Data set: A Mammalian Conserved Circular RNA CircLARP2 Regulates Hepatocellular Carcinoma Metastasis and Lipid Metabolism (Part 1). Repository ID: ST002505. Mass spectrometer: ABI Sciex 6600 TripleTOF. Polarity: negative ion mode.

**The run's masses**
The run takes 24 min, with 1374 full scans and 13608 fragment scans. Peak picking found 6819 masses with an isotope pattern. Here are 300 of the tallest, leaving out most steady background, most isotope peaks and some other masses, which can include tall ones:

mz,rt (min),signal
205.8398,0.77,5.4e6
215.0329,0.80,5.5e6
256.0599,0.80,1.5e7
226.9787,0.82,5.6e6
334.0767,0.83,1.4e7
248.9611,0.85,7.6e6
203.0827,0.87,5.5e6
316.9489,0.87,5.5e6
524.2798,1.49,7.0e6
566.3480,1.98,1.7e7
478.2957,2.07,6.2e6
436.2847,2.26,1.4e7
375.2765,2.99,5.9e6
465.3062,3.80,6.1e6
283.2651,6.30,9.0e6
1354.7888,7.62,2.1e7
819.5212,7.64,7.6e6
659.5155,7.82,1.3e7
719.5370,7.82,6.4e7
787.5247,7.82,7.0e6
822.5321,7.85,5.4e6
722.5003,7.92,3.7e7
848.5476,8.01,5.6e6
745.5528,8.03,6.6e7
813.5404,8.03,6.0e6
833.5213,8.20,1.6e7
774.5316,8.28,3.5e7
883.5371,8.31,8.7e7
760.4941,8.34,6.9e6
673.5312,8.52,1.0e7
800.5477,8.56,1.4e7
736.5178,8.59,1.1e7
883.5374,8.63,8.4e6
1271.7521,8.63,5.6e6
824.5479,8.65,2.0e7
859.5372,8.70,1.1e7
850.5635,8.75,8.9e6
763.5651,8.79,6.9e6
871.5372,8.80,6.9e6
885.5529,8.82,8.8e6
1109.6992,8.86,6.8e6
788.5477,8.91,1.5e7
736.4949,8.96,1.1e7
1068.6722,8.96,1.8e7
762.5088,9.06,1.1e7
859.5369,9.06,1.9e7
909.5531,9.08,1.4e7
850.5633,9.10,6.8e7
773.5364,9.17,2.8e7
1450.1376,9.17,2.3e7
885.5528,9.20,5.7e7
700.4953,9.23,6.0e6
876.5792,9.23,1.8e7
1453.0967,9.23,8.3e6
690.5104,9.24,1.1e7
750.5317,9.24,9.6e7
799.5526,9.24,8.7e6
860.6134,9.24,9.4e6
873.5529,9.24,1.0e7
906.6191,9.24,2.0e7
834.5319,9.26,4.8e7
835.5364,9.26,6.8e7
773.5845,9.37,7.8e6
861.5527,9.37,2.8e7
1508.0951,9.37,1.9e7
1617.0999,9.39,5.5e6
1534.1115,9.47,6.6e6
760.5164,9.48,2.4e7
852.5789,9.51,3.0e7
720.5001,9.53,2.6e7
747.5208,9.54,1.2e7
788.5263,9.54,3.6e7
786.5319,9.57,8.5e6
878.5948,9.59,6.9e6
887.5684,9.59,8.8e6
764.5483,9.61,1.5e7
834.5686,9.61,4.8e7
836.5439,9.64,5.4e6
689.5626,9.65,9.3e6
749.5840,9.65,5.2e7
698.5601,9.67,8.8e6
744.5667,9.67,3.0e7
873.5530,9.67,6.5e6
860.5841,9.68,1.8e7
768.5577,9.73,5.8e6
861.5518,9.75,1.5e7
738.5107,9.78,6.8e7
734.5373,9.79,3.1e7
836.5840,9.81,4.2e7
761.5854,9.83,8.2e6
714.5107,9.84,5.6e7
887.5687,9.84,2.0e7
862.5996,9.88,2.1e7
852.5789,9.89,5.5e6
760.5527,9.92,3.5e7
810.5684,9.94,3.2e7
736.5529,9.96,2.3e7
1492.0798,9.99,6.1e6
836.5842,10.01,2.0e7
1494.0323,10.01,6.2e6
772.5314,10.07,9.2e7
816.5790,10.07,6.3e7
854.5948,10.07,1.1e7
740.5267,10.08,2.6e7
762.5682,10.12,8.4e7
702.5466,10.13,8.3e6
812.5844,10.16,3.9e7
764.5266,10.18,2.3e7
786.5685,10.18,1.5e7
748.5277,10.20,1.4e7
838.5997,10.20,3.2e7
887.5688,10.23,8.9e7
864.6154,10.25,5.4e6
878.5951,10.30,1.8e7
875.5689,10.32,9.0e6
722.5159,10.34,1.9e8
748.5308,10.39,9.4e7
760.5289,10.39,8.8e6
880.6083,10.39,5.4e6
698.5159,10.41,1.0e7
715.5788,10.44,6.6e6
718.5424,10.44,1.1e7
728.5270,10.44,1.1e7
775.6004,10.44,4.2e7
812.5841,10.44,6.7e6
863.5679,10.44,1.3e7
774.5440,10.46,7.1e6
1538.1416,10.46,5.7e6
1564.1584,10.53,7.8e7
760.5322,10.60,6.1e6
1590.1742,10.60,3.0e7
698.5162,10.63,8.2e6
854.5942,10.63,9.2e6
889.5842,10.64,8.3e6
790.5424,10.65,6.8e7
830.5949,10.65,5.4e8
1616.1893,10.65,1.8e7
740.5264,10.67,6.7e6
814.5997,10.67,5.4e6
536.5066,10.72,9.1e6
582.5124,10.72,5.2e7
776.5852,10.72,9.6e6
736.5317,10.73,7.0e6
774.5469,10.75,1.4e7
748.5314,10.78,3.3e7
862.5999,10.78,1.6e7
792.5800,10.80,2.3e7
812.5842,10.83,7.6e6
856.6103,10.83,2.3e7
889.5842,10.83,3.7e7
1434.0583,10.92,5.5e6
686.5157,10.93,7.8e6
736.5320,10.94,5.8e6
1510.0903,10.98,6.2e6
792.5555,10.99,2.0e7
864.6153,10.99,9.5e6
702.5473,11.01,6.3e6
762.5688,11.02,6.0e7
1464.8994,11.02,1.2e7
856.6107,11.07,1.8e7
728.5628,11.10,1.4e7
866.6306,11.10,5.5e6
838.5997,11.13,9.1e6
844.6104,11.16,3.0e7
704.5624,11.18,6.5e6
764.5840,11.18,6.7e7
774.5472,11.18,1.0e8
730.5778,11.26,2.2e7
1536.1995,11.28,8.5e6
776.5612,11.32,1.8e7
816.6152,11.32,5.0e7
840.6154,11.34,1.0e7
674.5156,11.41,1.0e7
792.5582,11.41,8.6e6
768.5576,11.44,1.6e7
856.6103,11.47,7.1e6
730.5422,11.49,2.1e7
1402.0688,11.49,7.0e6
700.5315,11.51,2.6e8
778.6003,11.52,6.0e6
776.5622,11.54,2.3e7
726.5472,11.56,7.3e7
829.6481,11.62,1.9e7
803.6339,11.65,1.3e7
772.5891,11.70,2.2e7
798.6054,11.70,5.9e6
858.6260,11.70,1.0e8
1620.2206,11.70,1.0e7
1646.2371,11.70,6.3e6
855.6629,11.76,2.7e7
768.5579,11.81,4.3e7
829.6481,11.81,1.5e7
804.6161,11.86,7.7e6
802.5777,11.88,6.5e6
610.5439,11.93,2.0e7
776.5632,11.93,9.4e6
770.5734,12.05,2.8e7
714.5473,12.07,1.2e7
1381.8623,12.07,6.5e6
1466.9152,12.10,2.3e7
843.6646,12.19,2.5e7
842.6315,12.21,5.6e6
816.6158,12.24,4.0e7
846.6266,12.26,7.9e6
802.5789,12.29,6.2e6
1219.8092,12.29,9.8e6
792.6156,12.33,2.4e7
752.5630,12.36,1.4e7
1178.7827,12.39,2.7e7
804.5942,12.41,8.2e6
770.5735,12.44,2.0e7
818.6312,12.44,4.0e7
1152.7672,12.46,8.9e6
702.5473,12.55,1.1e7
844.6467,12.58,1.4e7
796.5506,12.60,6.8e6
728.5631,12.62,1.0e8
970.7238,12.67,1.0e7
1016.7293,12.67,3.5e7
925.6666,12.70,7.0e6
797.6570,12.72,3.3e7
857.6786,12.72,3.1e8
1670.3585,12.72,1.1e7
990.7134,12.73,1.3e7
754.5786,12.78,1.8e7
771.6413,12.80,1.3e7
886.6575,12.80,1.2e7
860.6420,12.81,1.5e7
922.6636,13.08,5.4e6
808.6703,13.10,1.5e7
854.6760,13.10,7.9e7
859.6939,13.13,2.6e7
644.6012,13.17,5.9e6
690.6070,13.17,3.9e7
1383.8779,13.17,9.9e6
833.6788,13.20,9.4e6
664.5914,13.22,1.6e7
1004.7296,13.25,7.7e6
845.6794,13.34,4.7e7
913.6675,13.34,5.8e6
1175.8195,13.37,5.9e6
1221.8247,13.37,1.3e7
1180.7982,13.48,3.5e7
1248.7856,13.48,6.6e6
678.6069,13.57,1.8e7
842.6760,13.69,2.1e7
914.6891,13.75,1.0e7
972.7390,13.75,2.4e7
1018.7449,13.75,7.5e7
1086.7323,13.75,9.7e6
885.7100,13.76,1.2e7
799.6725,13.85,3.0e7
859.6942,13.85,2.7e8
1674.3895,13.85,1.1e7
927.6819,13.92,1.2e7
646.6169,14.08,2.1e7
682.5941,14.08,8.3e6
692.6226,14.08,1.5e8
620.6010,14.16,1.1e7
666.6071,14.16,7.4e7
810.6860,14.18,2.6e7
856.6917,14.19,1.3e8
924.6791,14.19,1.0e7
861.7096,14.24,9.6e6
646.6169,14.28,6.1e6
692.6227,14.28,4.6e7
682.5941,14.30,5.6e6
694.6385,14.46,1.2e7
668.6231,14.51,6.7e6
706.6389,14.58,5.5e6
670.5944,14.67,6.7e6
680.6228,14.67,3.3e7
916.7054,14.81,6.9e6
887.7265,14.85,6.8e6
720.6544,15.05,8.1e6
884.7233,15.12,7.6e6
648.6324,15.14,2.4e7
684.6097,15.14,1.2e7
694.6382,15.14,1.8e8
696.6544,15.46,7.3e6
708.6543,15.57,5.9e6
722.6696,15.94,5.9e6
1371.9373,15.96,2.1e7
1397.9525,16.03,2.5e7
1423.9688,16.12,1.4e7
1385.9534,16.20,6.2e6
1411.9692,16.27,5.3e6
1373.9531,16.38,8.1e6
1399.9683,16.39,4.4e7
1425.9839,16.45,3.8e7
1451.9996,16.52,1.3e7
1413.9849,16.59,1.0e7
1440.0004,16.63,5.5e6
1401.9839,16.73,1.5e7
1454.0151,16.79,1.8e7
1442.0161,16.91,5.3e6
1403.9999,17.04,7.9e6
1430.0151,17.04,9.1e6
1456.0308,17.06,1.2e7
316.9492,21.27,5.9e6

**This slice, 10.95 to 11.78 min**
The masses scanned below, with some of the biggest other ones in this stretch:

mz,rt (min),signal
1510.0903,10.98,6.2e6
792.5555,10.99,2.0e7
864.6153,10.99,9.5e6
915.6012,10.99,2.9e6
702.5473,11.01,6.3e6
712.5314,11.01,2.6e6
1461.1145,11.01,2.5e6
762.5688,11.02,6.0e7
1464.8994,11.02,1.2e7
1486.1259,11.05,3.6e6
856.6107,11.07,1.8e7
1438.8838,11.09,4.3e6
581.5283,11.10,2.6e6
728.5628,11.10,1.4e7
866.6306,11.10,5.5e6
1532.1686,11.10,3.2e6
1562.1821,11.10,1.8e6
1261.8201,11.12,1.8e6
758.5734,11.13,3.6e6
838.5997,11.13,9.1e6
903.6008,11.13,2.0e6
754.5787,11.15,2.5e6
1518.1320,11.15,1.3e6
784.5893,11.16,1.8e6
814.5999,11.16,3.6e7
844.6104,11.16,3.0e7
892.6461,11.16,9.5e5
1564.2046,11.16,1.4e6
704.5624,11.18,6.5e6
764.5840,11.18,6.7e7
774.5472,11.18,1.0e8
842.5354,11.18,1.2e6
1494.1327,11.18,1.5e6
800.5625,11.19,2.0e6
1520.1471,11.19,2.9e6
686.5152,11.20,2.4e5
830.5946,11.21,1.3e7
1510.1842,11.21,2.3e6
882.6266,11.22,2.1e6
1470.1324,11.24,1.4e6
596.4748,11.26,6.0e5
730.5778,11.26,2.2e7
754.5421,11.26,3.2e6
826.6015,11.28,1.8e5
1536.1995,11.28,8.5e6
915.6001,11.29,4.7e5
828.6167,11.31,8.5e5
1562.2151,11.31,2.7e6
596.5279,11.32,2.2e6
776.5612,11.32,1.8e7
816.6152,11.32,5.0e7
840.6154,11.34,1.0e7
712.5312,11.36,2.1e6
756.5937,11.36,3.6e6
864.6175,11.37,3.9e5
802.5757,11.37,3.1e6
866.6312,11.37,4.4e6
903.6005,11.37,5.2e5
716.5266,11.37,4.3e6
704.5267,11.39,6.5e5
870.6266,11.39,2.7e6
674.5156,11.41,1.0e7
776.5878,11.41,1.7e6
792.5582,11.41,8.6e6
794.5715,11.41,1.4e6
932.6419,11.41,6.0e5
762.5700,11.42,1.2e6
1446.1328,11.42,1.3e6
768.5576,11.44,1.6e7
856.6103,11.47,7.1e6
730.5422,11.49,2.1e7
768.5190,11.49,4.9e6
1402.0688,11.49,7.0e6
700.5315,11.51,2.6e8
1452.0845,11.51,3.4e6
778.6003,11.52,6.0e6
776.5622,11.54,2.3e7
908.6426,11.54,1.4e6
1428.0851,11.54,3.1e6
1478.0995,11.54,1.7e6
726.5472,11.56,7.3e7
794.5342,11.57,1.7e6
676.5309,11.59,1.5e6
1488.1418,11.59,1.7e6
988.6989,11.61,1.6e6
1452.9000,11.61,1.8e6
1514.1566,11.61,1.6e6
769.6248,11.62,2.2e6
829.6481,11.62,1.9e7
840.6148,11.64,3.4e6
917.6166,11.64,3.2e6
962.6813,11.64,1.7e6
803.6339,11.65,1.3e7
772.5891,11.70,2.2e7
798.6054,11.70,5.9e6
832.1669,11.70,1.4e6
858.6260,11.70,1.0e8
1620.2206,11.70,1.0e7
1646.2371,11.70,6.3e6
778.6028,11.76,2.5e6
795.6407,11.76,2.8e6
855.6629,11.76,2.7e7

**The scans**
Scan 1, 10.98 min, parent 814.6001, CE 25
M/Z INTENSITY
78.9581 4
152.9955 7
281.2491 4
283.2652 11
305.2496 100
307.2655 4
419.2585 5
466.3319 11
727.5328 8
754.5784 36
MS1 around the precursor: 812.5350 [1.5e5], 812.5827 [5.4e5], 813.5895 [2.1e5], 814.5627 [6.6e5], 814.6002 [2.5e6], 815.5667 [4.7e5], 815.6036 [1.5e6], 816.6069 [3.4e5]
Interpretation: A weak lead: PC O-36:3, C44H84NO7P, [M+HCOO]-. (p = 0.55).
Annotated peaks:
- 152.9955 C3H6O5P-
- 283.2652 C18H35O2-
- 305.2496 C20H33O2-
- 419.2585 C21H40O6P-
- 466.3319 C23H49NO6P-
- 754.5784 C43H81NO7P-

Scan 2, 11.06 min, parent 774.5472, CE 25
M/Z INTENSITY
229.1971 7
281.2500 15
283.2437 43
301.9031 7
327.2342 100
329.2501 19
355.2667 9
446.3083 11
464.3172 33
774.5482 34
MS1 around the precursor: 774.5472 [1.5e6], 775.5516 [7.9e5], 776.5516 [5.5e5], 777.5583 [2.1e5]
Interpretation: A weak lead: PE O-40:7, C45H78NO7P, [M-H]-. (p = 0.56).
Annotated peaks:
- 229.1971 C17H25-
- 281.2500 C18H33O2-
- 283.2437 C21H31-
- 327.2342 C22H31O2-
- 329.2501 C22H33O2-
- 774.5482 C45H77NO7P- (precursor)

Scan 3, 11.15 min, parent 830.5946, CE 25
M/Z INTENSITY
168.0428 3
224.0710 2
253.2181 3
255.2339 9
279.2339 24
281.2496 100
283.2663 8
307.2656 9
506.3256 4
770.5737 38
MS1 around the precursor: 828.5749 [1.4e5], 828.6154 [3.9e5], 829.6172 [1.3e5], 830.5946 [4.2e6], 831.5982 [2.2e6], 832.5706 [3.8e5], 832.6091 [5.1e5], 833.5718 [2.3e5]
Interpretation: [M+HCOO]- of PC 18:1_18:1, C44H84NO8P (rule-based lipid annotation).
Annotated peaks:
- 255.2339 C16H31O2-
- 279.2339 C18H31O2-
- 281.2496 C18H33O2-
- 307.2656 C20H35O2-
- 770.5737 C43H81NO8P-

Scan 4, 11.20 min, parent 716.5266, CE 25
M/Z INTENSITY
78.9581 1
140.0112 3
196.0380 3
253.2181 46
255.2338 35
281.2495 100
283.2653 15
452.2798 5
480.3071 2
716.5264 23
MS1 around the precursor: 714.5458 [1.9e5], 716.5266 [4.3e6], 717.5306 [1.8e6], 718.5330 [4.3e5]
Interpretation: Fragments are those of a phosphatidylethanolamine. Mass fits PE 34:1, C39H76NO8P, as [M-H]-.
Annotated peaks:
- 253.2181 C16H29O2-
- 255.2338 C16H31O2-
- 281.2495 C18H33O2-
- 283.2653 C18H35O2-
- 452.2798 C21H43NO7P-
- 716.5264 C39H75NO8P- (precursor)

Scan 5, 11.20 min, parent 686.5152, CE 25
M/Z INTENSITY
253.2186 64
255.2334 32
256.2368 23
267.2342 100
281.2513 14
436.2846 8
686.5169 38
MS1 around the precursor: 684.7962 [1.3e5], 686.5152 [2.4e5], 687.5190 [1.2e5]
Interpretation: C38H73NO7P-; most likely C38H74NO7P as [M-H]-. No structure assigned. (p = 0.98).
Annotated peaks:
- 253.2186 C16H29O2-
- 255.2334 C16H31O2-
- 267.2342 C17H31O2-
- 436.2846 C21H43NO6P-
- 686.5169 C38H73NO7P- (precursor)

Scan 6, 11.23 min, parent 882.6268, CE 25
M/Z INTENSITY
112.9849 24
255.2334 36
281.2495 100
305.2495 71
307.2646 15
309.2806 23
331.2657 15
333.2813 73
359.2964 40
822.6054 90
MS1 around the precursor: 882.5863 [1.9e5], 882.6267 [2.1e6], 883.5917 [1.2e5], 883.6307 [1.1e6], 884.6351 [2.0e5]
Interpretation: Fragments are those of a phosphatidylcholine. Mass fits PC 40:4, C48H88NO8P, as [M+HCOO]-. Sum composition; the individual chains are not resolved.
Annotated peaks:
- 255.2334 C16H31O2-
- 281.2495 C18H33O2-
- 305.2495 C20H33O2-
- 307.2646 C20H35O2-
- 309.2806 C20H37O2-
- 331.2657 C22H35O2-
- 333.2813 C22H37O2-
- 359.2964 C24H39O2-
- 822.6054 C47H85NO8P-

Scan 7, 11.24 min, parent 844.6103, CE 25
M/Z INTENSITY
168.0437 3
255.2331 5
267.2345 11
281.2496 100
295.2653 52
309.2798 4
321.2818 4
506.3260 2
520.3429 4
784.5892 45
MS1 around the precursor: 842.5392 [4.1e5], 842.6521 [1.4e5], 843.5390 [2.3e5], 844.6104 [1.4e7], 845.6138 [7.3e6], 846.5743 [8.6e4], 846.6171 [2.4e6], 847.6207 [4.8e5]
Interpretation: phosphatidylcholine; PC 18:1_19:1; C45H86NO8P; [M+HCOO]-.
Annotated peaks:
- 255.2331 C16H31O2-
- 267.2345 C17H31O2-
- 281.2496 C18H33O2-
- 295.2653 C19H35O2-
- 520.3429 C26H51NO7P-
- 784.5892 C44H83NO8P-

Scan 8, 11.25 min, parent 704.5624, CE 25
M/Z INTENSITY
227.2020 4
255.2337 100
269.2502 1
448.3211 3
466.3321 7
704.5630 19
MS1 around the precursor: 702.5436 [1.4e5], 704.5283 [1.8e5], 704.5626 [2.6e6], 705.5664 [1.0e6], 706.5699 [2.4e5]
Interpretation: The ion is C39H79NO7P-. (p = 0.98).
Annotated peaks:
- 227.2020 C14H27O2-
- 255.2337 C16H31O2-
- 466.3321 C23H49NO6P-
- 704.5630 C39H79NO7P- (precursor)

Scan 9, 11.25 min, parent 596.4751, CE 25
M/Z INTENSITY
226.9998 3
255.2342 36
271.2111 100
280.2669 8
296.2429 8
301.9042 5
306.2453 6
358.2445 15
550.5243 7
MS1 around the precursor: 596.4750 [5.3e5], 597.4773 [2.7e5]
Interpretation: [M-H]- of C35H67NO4S; a weak lead is 2-(hexadecanoylamino)-3-hexadecanoylsulfanylpropanoic acid, CCCCCCCCCCCCCCCC(=O)NC(CSC(=O)CCCCCCCCCCCCCCC)C(=O)O or something close to it. (p = 0.55).
Annotated peaks:
- 255.2342 C16H31O2-
- 271.2111 C16H31OS-
- 296.2429 C18H34NS-
- 306.2453 C19H32NO2-

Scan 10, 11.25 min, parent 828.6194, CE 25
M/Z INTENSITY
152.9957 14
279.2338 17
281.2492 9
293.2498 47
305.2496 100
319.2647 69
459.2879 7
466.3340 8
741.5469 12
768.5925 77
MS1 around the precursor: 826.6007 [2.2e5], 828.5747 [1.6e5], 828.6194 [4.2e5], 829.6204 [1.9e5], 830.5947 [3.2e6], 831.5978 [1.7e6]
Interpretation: Ion formula probably C46H87NO9P-. (p = 0.53).
Annotated peaks:
- 152.9957 C3H6O5P-
- 279.2338 C18H31O2-
- 281.2492 C18H33O2-
- 293.2498 C19H33O2-
- 305.2496 C20H33O2-
- 319.2647 C21H35O2-
- 741.5469 C42H78O8P-
- 768.5925 C44H83NO7P-

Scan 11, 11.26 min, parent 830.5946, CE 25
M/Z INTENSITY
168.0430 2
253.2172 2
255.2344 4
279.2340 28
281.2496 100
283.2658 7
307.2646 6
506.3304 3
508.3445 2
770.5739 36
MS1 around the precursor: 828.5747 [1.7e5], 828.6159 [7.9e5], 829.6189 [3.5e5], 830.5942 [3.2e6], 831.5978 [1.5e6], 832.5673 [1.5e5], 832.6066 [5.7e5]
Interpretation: Lipid: PC 18:1_18:1 (C44H84NO8P, [M+HCOO]-).
Annotated peaks:
- 255.2344 C16H31O2-
- 279.2340 C18H31O2-
- 281.2496 C18H33O2-
- 283.2658 C18H35O2-
- 307.2646 C20H35O2-
- 770.5739 C43H81NO8P-

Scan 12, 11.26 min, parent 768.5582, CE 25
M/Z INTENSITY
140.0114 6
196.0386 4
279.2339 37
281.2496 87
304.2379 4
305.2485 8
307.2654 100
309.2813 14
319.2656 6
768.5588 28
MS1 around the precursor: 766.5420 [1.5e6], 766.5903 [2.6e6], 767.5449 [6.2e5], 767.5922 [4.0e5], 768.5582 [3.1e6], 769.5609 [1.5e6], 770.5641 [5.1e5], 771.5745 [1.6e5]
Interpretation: [M-H]- of PE 18:1_20:2, C43H80NO8P (rule-based lipid annotation).
Annotated peaks:
- 140.0114 C2H7NO4P-
- 279.2339 C18H31O2-
- 281.2496 C18H33O2-
- 305.2485 C20H33O2-
- 307.2654 C20H35O2-
- 309.2813 C20H37O2-
- 319.2656 C21H35O2-
- 768.5588 C43H79NO8P- (precursor)

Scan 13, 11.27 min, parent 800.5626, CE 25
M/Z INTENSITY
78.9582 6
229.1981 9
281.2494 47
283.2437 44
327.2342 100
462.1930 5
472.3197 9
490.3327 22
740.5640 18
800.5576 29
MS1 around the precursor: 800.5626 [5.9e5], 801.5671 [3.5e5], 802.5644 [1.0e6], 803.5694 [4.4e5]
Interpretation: C47H79NO7P-; most likely C47H80NO7P as [M-H]-. No structure assigned. (p = 0.95). Class: Glycerophospholipids.
Annotated peaks:
- 281.2494 C18H33O2-
- 283.2437 C21H31-
- 327.2342 C22H31O2-
- 800.5576 C47H79NO7P- (precursor)

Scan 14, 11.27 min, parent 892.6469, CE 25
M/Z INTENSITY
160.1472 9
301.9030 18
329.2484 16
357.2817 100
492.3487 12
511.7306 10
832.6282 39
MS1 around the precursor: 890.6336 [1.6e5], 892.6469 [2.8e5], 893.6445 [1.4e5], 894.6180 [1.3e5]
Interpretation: C51H91NO9P-; most likely C50H90NO7P as [M+HCOO]-. No structure assigned. (p = 0.94).
Annotated peaks:
- 357.2817 C24H37O2-
- 492.3487 C25H51NO6P-

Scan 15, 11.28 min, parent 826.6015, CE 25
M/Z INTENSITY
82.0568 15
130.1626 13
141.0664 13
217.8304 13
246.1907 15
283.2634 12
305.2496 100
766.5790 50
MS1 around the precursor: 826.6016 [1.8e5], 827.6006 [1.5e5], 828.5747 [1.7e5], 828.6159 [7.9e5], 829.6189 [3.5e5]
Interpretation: C46H85NO9P-; most likely C45H84NO7P as [M+HCOO]-. No structure assigned. This scan alone may not settle the call. (p = 0.88).
Annotated peaks:
- 305.2496 C20H33O2-
- 766.5790 C44H81NO7P-

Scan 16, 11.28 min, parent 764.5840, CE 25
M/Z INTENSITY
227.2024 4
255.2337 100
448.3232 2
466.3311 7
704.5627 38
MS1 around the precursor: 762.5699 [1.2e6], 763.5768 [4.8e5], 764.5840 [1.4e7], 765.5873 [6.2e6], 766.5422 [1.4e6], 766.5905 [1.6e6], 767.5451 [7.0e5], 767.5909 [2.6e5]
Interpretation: C41H83NO9P-; most likely C40H82NO7P as [M+HCOO]-. No structure assigned. (p = 0.98).
Annotated peaks:
- 227.2024 C14H27O2-
- 255.2337 C16H31O2-
- 466.3311 C23H49NO6P-
- 704.5627 C39H79NO7P-

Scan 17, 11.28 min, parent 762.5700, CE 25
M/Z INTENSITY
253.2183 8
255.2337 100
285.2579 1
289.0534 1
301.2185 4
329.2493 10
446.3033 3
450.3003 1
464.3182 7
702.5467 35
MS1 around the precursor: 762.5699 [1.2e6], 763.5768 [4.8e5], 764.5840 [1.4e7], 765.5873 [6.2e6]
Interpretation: The ion is C41H81NO9P-. (p = 0.96). Class: Glycerophospholipids.
Annotated peaks:
- 253.2183 C16H29O2-
- 255.2337 C16H31O2-
- 329.2493 C22H33O2-
- 702.5467 C39H77NO7P-

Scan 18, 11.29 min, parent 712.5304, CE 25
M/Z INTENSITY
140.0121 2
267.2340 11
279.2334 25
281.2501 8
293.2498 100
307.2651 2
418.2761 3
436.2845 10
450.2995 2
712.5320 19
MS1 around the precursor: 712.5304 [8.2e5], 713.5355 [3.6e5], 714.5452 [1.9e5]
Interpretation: Ion formula probably C40H75NO7P-.
Annotated peaks:
- 267.2340 C17H31O2-
- 279.2334 C18H31O2-
- 281.2501 C18H33O2-
- 293.2498 C19H33O2-
- 436.2845 C21H43NO6P-
- 712.5320 C40H75NO7P- (precursor)

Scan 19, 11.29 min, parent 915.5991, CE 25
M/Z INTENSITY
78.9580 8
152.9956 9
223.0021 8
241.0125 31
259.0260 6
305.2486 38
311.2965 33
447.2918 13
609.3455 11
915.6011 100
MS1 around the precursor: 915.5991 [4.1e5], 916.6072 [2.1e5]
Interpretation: PI 20:0_20:3, C49H89O13P, [M-H]-; phosphatidylinositol by its class-specific fragments.
Annotated peaks:
- 152.9956 C3H6O5P-
- 223.0021 C6H8O7P-
- 241.0125 C6H10O8P-
- 259.0260 C13H7O6-
- 305.2486 C20H33O2-
- 311.2965 C20H39O2-
- 447.2918 C30H39O3-
- 915.6011 C49H88O13P- (precursor)

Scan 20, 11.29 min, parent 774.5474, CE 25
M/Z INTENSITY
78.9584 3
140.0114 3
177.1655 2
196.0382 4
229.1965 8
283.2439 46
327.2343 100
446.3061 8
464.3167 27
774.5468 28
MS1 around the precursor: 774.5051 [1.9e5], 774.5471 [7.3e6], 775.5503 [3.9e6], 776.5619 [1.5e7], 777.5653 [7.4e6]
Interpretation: A weak lead: PE O-40:7, C45H78NO7P, [M-H]-. (p = 0.57).
Annotated peaks:
- 229.1965 C17H25-
- 283.2439 C21H31-
- 327.2343 C22H31O2-
- 446.3061 C23H45NO5P-
- 464.3167 C23H47NO6P-
- 774.5468 C45H77NO7P- (precursor)

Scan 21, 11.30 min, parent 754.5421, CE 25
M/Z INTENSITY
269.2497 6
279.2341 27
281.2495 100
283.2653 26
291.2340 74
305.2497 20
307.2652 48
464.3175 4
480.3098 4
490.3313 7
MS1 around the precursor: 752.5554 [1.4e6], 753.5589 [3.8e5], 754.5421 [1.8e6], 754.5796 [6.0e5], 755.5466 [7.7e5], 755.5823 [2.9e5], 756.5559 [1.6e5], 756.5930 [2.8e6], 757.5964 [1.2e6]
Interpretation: Level 3: PE 18:0_19:3 | C42H78NO8P | [M-H]-.
Annotated peaks:
- 269.2497 C17H33O2-
- 279.2341 C18H31O2-
- 281.2495 C18H33O2-
- 283.2653 C18H35O2-
- 291.2340 C19H31O2-
- 305.2497 C20H33O2-
- 307.2652 C20H35O2-
- 480.3098 C23H47NO7P-
- 490.3313 C25H49NO6P-

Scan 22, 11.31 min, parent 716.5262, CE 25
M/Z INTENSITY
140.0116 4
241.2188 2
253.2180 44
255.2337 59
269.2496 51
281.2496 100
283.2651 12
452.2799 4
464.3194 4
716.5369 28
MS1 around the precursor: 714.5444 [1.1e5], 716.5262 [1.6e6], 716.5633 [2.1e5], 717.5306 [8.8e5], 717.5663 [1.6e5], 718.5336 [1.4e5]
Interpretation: phosphatidylethanolamine; PE 16:0_18:1; C39H76NO8P; [M-H]-.
Annotated peaks:
- 253.2180 C16H29O2-
- 255.2337 C16H31O2-
- 269.2496 C17H33O2-
- 281.2496 C18H33O2-
- 283.2651 C18H35O2-

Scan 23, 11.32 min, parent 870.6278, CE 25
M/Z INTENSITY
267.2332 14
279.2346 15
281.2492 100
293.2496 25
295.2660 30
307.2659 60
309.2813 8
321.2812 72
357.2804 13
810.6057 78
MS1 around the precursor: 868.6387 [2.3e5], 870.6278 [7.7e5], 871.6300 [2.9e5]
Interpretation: phosphatidylcholine; PC 39:3; C47H88NO8P; [M+HCOO]-.
Annotated peaks:
- 267.2332 C17H31O2-
- 279.2346 C18H31O2-
- 281.2492 C18H33O2-
- 293.2496 C19H33O2-
- 295.2660 C19H35O2-
- 307.2659 C20H35O2-
- 309.2813 C20H37O2-
- 321.2812 C21H37O2-
- 357.2804 C24H37O2-
- 810.6057 C46H85NO8P-

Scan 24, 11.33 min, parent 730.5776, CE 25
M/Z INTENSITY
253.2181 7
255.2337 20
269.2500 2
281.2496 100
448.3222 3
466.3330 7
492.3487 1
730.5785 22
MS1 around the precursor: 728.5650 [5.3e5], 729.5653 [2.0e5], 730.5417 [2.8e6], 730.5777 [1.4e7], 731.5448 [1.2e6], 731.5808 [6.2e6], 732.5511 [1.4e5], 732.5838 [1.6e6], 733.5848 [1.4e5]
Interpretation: The ion is C41H81NO7P-. (p = 1.00).
Annotated peaks:
- 253.2181 C16H29O2-
- 255.2337 C16H31O2-
- 281.2496 C18H33O2-
- 466.3330 C23H49NO6P-
- 730.5785 C41H81NO7P- (precursor)

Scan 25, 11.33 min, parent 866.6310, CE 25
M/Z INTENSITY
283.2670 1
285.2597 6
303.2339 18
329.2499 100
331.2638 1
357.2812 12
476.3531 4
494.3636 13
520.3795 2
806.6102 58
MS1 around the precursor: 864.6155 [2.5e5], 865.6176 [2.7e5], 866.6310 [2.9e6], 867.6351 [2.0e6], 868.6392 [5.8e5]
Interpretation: A weak lead: PC O-40:5, C48H88NO7P, [M+HCOO]-. (p = 0.63).
Annotated peaks:
- 285.2597 C21H33-
- 303.2339 C20H31O2-
- 329.2499 C22H33O2-
- 357.2812 C24H37O2-
- 494.3636 C25H53NO6P-
- 806.6102 C47H85NO7P-

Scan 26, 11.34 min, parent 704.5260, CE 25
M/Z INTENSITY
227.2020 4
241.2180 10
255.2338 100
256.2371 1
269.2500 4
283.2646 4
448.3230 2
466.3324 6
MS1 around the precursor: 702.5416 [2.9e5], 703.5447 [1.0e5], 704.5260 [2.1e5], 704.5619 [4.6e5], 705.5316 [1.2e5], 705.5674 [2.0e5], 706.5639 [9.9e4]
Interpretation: C38H75NO8P-; most likely C38H76NO8P as [M-H]-. No structure assigned. (p = 0.85) The spectrum may be mixed.
Annotated peaks:
- 227.2020 C14H27O2-
- 241.2180 C15H29O2-
- 255.2338 C16H31O2-
- 269.2500 C17H33O2-
- 466.3324 C23H49NO6P-

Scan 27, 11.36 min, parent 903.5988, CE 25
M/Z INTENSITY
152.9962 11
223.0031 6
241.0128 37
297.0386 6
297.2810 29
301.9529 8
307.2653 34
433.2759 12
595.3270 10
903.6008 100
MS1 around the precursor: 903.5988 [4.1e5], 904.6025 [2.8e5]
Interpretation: Level 3: PI 19:0_20:2 | C48H89O13P | [M-H]-.
Annotated peaks:
- 152.9962 C3H6O5P-
- 241.0128 C6H10O8P-
- 297.0386 C9H14O9P-
- 297.2810 C19H37O2-
- 307.2653 C20H35O2-
- 433.2759 C29H37O3-
- 595.3270 C28H52O11P-
- 903.6008 C48H88O13P- (precursor)

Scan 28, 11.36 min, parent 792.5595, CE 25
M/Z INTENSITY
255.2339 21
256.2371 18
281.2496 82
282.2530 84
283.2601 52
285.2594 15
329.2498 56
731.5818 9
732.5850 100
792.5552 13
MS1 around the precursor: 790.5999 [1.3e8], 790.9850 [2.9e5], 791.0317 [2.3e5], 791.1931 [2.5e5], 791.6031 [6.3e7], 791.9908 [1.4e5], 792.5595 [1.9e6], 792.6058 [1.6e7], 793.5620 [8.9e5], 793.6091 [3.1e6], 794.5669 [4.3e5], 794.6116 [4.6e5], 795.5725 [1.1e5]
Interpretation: The ion is C45H79NO8P-. The spectrum may be mixed.

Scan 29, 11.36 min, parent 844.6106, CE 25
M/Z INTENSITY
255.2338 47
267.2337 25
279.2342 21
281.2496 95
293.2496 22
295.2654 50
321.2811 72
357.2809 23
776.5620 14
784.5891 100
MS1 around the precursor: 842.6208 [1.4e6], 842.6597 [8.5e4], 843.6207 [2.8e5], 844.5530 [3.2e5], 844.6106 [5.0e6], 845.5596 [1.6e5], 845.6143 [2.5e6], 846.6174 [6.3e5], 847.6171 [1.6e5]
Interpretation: Fragments are those of a phosphatidylcholine. Mass fits PC 37:2, C45H86NO8P, as [M+HCOO]-.
Annotated peaks:
- 255.2338 C16H31O2-
- 267.2337 C17H31O2-
- 279.2342 C18H31O2-
- 281.2496 C18H33O2-
- 293.2496 C19H33O2-
- 295.2654 C19H35O2-
- 321.2811 C21H37O2-
- 357.2809 C24H37O2-
- 776.5620 C45H79NO7P-
- 784.5891 C44H83NO8P-

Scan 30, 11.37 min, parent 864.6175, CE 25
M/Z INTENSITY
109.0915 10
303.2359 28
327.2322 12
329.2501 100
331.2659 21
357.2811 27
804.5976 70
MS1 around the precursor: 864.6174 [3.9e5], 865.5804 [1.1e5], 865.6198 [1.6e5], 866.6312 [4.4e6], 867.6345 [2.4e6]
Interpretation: C49H87NO9P-; most likely C48H86NO7P as [M+HCOO]-. No structure assigned. (p = 0.79).
Annotated peaks:
- 327.2322 C15H36O5P-
- 329.2501 C22H33O2-
- 331.2659 C22H35O2-
- 357.2811 C24H37O2-

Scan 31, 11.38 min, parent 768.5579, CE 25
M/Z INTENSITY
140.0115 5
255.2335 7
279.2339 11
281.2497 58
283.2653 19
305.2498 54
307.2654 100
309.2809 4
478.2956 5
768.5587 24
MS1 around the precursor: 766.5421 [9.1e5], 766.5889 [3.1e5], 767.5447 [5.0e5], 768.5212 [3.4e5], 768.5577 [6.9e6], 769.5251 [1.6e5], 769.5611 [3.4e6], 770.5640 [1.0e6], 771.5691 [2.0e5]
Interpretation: PE 18:1_20:2, C43H80NO8P, [M-H]-; phosphatidylethanolamine by its class-specific fragments.
Annotated peaks:
- 140.0115 C2H7NO4P-
- 255.2335 C16H31O2-
- 279.2339 C18H31O2-
- 281.2497 C18H33O2-
- 283.2653 C18H35O2-
- 305.2498 C20H33O2-
- 307.2654 C20H35O2-
- 478.2956 C23H45NO7P-
- 768.5587 C43H79NO8P- (precursor)

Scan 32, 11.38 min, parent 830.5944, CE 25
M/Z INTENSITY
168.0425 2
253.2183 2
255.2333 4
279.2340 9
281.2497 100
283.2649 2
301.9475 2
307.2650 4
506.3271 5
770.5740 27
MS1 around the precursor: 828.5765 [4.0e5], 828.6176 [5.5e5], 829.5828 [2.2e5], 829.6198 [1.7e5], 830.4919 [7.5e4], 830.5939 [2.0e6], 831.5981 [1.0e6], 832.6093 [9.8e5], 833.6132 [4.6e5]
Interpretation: phosphatidylcholine; PC 18:1_18:1; C44H84NO8P; [M+HCOO]-.
Annotated peaks:
- 255.2333 C16H31O2-
- 279.2340 C18H31O2-
- 281.2497 C18H33O2-
- 506.3271 C25H49NO7P-
- 770.5740 C43H81NO8P-

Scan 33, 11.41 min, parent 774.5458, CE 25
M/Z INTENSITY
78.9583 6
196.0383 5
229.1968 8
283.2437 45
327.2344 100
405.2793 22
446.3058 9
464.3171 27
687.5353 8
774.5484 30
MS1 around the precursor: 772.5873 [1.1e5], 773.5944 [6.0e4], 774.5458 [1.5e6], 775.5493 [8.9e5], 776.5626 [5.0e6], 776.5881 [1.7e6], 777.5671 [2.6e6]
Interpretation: A weak lead: PE O-40:7, C45H78NO7P, [M-H]-. (p = 0.56).
Annotated peaks:
- 196.0383 C5H11NO5P-
- 229.1968 C17H25-
- 283.2437 C21H31-
- 327.2344 C22H31O2-
- 405.2793 C21H42O5P-
- 446.3058 C23H45NO5P-
- 774.5484 C45H77NO7P- (precursor)

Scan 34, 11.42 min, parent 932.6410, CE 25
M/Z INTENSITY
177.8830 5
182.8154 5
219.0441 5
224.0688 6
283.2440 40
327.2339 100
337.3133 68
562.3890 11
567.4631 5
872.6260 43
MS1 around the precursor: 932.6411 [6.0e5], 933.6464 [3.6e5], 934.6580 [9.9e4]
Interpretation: A weak lead: PC 44:7, C52H90NO8P, [M+HCOO]-. (p = 0.62).
Annotated peaks:
- 219.0441 C8H12O5P-
- 283.2440 C21H31-
- 327.2339 C22H31O2-
- 562.3890 C29H57NO7P-
- 567.4631 C34H63O6-

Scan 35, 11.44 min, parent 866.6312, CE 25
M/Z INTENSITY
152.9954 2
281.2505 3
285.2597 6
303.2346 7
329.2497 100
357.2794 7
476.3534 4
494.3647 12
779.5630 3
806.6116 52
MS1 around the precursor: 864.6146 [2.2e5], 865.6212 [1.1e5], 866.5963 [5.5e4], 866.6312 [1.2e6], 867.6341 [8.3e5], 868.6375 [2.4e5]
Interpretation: A weak lead: PC O-40:5, C48H88NO7P, [M+HCOO]-. (p = 0.63).
Annotated peaks:
- 285.2597 C21H33-
- 303.2346 C20H31O2-
- 329.2497 C22H33O2-
- 806.6116 C47H85NO7P-

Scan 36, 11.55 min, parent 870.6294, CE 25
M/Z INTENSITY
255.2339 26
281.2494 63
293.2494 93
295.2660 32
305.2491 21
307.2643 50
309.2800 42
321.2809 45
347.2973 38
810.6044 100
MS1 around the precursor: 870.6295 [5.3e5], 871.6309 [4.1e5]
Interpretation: Lipid: PC 39:3 (C47H88NO8P, [M+HCOO]-).
Annotated peaks:
- 255.2339 C16H31O2-
- 281.2494 C18H33O2-
- 293.2494 C19H33O2-
- 295.2660 C19H35O2-
- 305.2491 C20H33O2-
- 307.2643 C20H35O2-
- 309.2800 C20H37O2-
- 321.2809 C21H37O2-
- 347.2973 C23H39O2-
- 810.6044 C46H85NO8P-

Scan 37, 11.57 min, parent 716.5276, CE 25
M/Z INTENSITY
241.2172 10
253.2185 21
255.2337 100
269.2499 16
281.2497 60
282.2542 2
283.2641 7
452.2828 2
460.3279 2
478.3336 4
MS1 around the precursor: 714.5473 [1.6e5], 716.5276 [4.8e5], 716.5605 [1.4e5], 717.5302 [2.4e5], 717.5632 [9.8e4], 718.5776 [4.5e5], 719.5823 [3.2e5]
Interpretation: [M-H]- of PE 16:0_18:1, C39H76NO8P (rule-based lipid annotation). Double-bond positions are not determined.
Annotated peaks:
- 241.2172 C15H29O2-
- 253.2185 C16H29O2-
- 255.2337 C16H31O2-
- 269.2499 C17H33O2-
- 281.2497 C18H33O2-

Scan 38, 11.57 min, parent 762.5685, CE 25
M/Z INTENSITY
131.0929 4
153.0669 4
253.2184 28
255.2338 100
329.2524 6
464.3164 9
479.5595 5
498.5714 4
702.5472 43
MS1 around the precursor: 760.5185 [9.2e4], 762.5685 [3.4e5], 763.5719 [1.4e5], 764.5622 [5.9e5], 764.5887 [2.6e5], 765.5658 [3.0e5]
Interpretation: The ion is C41H81NO9P-. (p = 0.96).
Annotated peaks:
- 253.2184 C16H29O2-
- 255.2338 C16H31O2-
- 464.3164 C23H47NO6P-
- 702.5472 C39H77NO7P-

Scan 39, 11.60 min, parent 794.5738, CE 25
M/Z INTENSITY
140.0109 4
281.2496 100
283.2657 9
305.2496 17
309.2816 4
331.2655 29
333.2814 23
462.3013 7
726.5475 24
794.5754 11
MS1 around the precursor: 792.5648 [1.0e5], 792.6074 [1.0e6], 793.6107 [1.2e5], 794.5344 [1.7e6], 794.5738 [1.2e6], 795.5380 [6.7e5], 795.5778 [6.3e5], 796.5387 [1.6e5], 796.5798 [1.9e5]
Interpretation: C45H81NO8P-; most likely C45H82NO8P as [M-H]-. No structure assigned. (p = 0.99). Class: Glycerophospholipids.
Annotated peaks:
- 281.2496 C18H33O2-
- 283.2657 C18H35O2-
- 305.2496 C20H33O2-
- 331.2655 C22H35O2-
- 333.2814 C22H37O2-
- 462.3013 C23H45NO6P-
- 726.5475 C41H77NO7P-
- 794.5754 C45H81NO8P- (precursor)

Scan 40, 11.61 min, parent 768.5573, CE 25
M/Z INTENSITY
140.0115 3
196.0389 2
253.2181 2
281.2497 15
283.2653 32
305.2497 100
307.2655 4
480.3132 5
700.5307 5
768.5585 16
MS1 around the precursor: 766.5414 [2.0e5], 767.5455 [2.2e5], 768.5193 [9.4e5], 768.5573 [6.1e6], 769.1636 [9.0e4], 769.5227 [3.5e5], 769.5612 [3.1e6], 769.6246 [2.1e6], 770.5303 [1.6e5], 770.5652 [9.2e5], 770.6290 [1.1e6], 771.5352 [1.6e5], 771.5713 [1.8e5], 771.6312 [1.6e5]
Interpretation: Level 3: PE 18:0_20:3 | C43H80NO8P | [M-H]-. Chain lengths come from the fragments; sn-positions and double-bond positions are open.
Annotated peaks:
- 281.2497 C18H33O2-
- 283.2653 C18H35O2-
- 305.2497 C20H33O2-
- 700.5307 C39H75NO7P-
- 768.5585 C43H79NO8P- (precursor)

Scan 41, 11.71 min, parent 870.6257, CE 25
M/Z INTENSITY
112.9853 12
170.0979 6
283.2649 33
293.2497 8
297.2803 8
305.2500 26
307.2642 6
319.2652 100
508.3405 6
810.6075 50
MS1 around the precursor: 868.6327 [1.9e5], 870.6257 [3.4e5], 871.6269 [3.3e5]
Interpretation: Level 3: PC 18:0_21:3 | C47H88NO8P | [M+HCOO]-.
Annotated peaks:
- 170.0979 C12H12N-
- 283.2649 C18H35O2-
- 293.2497 C19H33O2-
- 297.2803 C19H37O2-
- 305.2500 C20H33O2-
- 319.2652 C21H35O2-

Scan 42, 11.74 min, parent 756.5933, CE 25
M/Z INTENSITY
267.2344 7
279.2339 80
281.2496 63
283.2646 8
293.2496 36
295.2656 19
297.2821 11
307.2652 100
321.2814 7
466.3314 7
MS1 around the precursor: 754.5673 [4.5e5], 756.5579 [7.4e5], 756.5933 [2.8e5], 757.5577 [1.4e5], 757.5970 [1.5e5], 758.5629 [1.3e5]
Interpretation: C43H83NO7P-; most likely C43H84NO7P as [M-H]-. No structure assigned. (p = 0.97). Class: Glycerophospholipids.
Annotated peaks:
- 267.2344 C17H31O2-
- 279.2339 C18H31O2-
- 281.2496 C18H33O2-
- 283.2646 C18H35O2-
- 293.2496 C19H33O2-
- 295.2656 C19H35O2-
- 307.2652 C20H35O2-
- 321.2814 C21H37O2-
- 466.3314 C23H49NO6P-

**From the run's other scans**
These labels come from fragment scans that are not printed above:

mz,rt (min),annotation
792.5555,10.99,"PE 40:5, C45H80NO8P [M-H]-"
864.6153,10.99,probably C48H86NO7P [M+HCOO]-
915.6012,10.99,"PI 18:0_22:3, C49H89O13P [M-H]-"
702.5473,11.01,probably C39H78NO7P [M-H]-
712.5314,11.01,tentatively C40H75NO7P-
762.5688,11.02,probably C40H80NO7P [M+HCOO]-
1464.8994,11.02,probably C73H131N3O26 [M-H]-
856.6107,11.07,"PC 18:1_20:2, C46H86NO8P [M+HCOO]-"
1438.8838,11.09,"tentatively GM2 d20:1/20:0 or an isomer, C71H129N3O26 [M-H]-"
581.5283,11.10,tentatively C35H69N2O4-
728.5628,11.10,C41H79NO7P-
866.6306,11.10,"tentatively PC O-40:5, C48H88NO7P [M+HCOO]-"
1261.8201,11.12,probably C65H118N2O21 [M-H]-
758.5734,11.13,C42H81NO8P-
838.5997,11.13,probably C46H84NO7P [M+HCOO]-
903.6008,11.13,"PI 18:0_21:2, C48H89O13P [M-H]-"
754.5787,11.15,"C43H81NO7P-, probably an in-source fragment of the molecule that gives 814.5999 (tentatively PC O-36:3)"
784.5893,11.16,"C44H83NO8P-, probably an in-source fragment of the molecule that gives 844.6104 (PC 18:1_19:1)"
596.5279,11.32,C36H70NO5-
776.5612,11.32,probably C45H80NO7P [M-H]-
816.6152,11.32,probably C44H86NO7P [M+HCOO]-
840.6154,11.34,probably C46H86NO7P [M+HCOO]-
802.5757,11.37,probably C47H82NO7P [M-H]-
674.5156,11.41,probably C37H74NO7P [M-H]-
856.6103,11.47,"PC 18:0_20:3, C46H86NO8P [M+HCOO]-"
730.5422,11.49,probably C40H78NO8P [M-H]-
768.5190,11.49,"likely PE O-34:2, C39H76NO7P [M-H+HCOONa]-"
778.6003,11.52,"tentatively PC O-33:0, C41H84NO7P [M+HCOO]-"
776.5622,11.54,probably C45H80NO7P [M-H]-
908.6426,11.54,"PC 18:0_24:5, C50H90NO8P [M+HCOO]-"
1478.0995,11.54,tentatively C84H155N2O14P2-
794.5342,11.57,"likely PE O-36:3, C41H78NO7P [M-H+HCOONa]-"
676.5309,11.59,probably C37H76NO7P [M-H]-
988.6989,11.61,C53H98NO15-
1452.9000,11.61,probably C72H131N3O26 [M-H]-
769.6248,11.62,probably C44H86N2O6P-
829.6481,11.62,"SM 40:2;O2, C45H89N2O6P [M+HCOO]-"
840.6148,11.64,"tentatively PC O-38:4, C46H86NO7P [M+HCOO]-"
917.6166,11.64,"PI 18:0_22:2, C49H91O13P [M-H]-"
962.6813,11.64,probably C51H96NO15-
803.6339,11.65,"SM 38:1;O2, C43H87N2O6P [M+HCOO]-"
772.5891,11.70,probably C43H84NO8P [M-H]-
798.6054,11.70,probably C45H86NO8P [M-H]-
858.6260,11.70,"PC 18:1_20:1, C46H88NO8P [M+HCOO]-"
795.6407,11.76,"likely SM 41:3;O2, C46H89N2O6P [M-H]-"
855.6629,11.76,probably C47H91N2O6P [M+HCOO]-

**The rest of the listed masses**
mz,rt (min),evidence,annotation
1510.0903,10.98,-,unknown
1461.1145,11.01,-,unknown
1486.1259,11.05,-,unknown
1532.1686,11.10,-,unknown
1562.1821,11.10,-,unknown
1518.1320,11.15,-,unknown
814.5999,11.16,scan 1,"tentatively PC O-36:3, C44H84NO7P [M+HCOO]-"
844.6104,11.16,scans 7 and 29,"PC 18:1_19:1, C45H86NO8P [M+HCOO]-"
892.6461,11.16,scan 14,probably C50H90NO7P [M+HCOO]-
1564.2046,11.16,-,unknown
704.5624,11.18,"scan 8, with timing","C39H79NO7P-, probably an in-source fragment of the molecule that gives 764.5840 (C40H82NO7P)"
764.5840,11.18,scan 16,probably C40H82NO7P [M+HCOO]-
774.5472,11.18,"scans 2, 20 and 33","tentatively PE O-40:7, C45H78NO7P [M-H]-"
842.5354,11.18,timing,probably [M-H+HCOONa]- of the molecule that gives 774.5472 (tentatively PE O-40:7)
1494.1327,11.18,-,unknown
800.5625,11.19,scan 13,probably C47H80NO7P [M-H]-
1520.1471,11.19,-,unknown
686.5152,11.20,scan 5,probably C38H74NO7P [M-H]-
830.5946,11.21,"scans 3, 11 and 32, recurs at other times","PC 18:1_18:1, C44H84NO8P [M+HCOO]- (perhaps background, or a peak's tail)"
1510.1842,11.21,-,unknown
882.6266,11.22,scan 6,"PC 40:4, C48H88NO8P [M+HCOO]-"
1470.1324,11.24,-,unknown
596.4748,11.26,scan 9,"tentatively 2-(hexadecanoylamino)-3-hexadecanoylsulfanylpropanoic acid or an isomer, C35H67NO4S [M-H]-"
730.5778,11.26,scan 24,C41H81NO7P-
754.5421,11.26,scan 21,"PE 18:0_19:3, C42H78NO8P [M-H]-"
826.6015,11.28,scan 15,probably C45H84NO7P [M+HCOO]-
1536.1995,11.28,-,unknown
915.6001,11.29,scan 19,"PI 20:0_20:3, C49H89O13P [M-H]-"
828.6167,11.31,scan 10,tentatively C46H87NO9P-
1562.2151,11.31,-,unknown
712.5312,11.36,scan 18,tentatively C40H75NO7P-
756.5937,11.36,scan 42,probably C43H84NO7P [M-H]-
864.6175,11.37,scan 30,probably C48H86NO7P [M+HCOO]-
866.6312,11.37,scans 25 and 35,"tentatively PC O-40:5, C48H88NO7P [M+HCOO]-"
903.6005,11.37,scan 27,"PI 19:0_20:2, C48H89O13P [M-H]-"
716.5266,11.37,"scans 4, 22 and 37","PE 34:1, C39H76NO8P [M-H]-"
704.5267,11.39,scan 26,probably C38H76NO8P [M-H]- (the spectrum may be mixed)
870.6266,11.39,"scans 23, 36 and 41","PC 39:3, C47H88NO8P [M+HCOO]-"
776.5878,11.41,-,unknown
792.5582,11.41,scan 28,probably C45H79NO8P- (the spectrum may be mixed)
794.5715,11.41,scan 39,probably C45H82NO8P [M-H]-
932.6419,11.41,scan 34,"tentatively PC 44:7, C52H90NO8P [M+HCOO]-"
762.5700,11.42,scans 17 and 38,C41H81NO9P-
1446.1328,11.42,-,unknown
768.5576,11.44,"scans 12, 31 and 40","PE 18:1_20:2, C43H80NO8P [M-H]-"
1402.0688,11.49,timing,probably [2M-H]- of the molecule that gives 768.5190 (likely PE O-34:2)
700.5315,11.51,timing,probably [M-H]- of the molecule that gives 768.5190 (likely PE O-34:2)
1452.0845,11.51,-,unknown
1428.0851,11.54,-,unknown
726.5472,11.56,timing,probably [M-H]- of the molecule that gives 794.5342 (likely PE O-36:3)
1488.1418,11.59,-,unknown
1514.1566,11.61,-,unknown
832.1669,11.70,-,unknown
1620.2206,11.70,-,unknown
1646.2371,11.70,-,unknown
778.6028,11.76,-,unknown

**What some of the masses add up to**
- At 11.16 min, 2 masses probably come from one molecule, PC 18:1_19:1 (C45H86NO8P): 844.6104 [M+HCOO]- and 784.5893 fragment.
- At 11.16 min, 2 masses probably come from one molecule, tentatively PC O-36:3 (C44H84NO7P): 814.5999 [M+HCOO]- and 754.5787 fragment.
- At 11.18 min, 2 masses probably come from one molecule, tentatively PE O-40:7 (C45H78NO7P): 774.5472 [M-H]- and 842.5354 [M-H+HCOONa]-.
- At 11.18 min, 2 masses probably come from one molecule, C40H82NO7P: 764.5840 [M+HCOO]- and 704.5624 fragment.
- At 11.49 min, 3 masses probably come from one molecule, likely PE O-34:2 (C39H76NO7P): 768.5190 [M-H+HCOONa]-, 700.5315 [M-H]- and 1402.0688 [2M-H]-.
- At 11.57 min, 2 masses probably come from one molecule, likely PE O-36:3 (C41H78NO7P): 794.5342 [M-H+HCOONa]- and 726.5472 [M-H]-.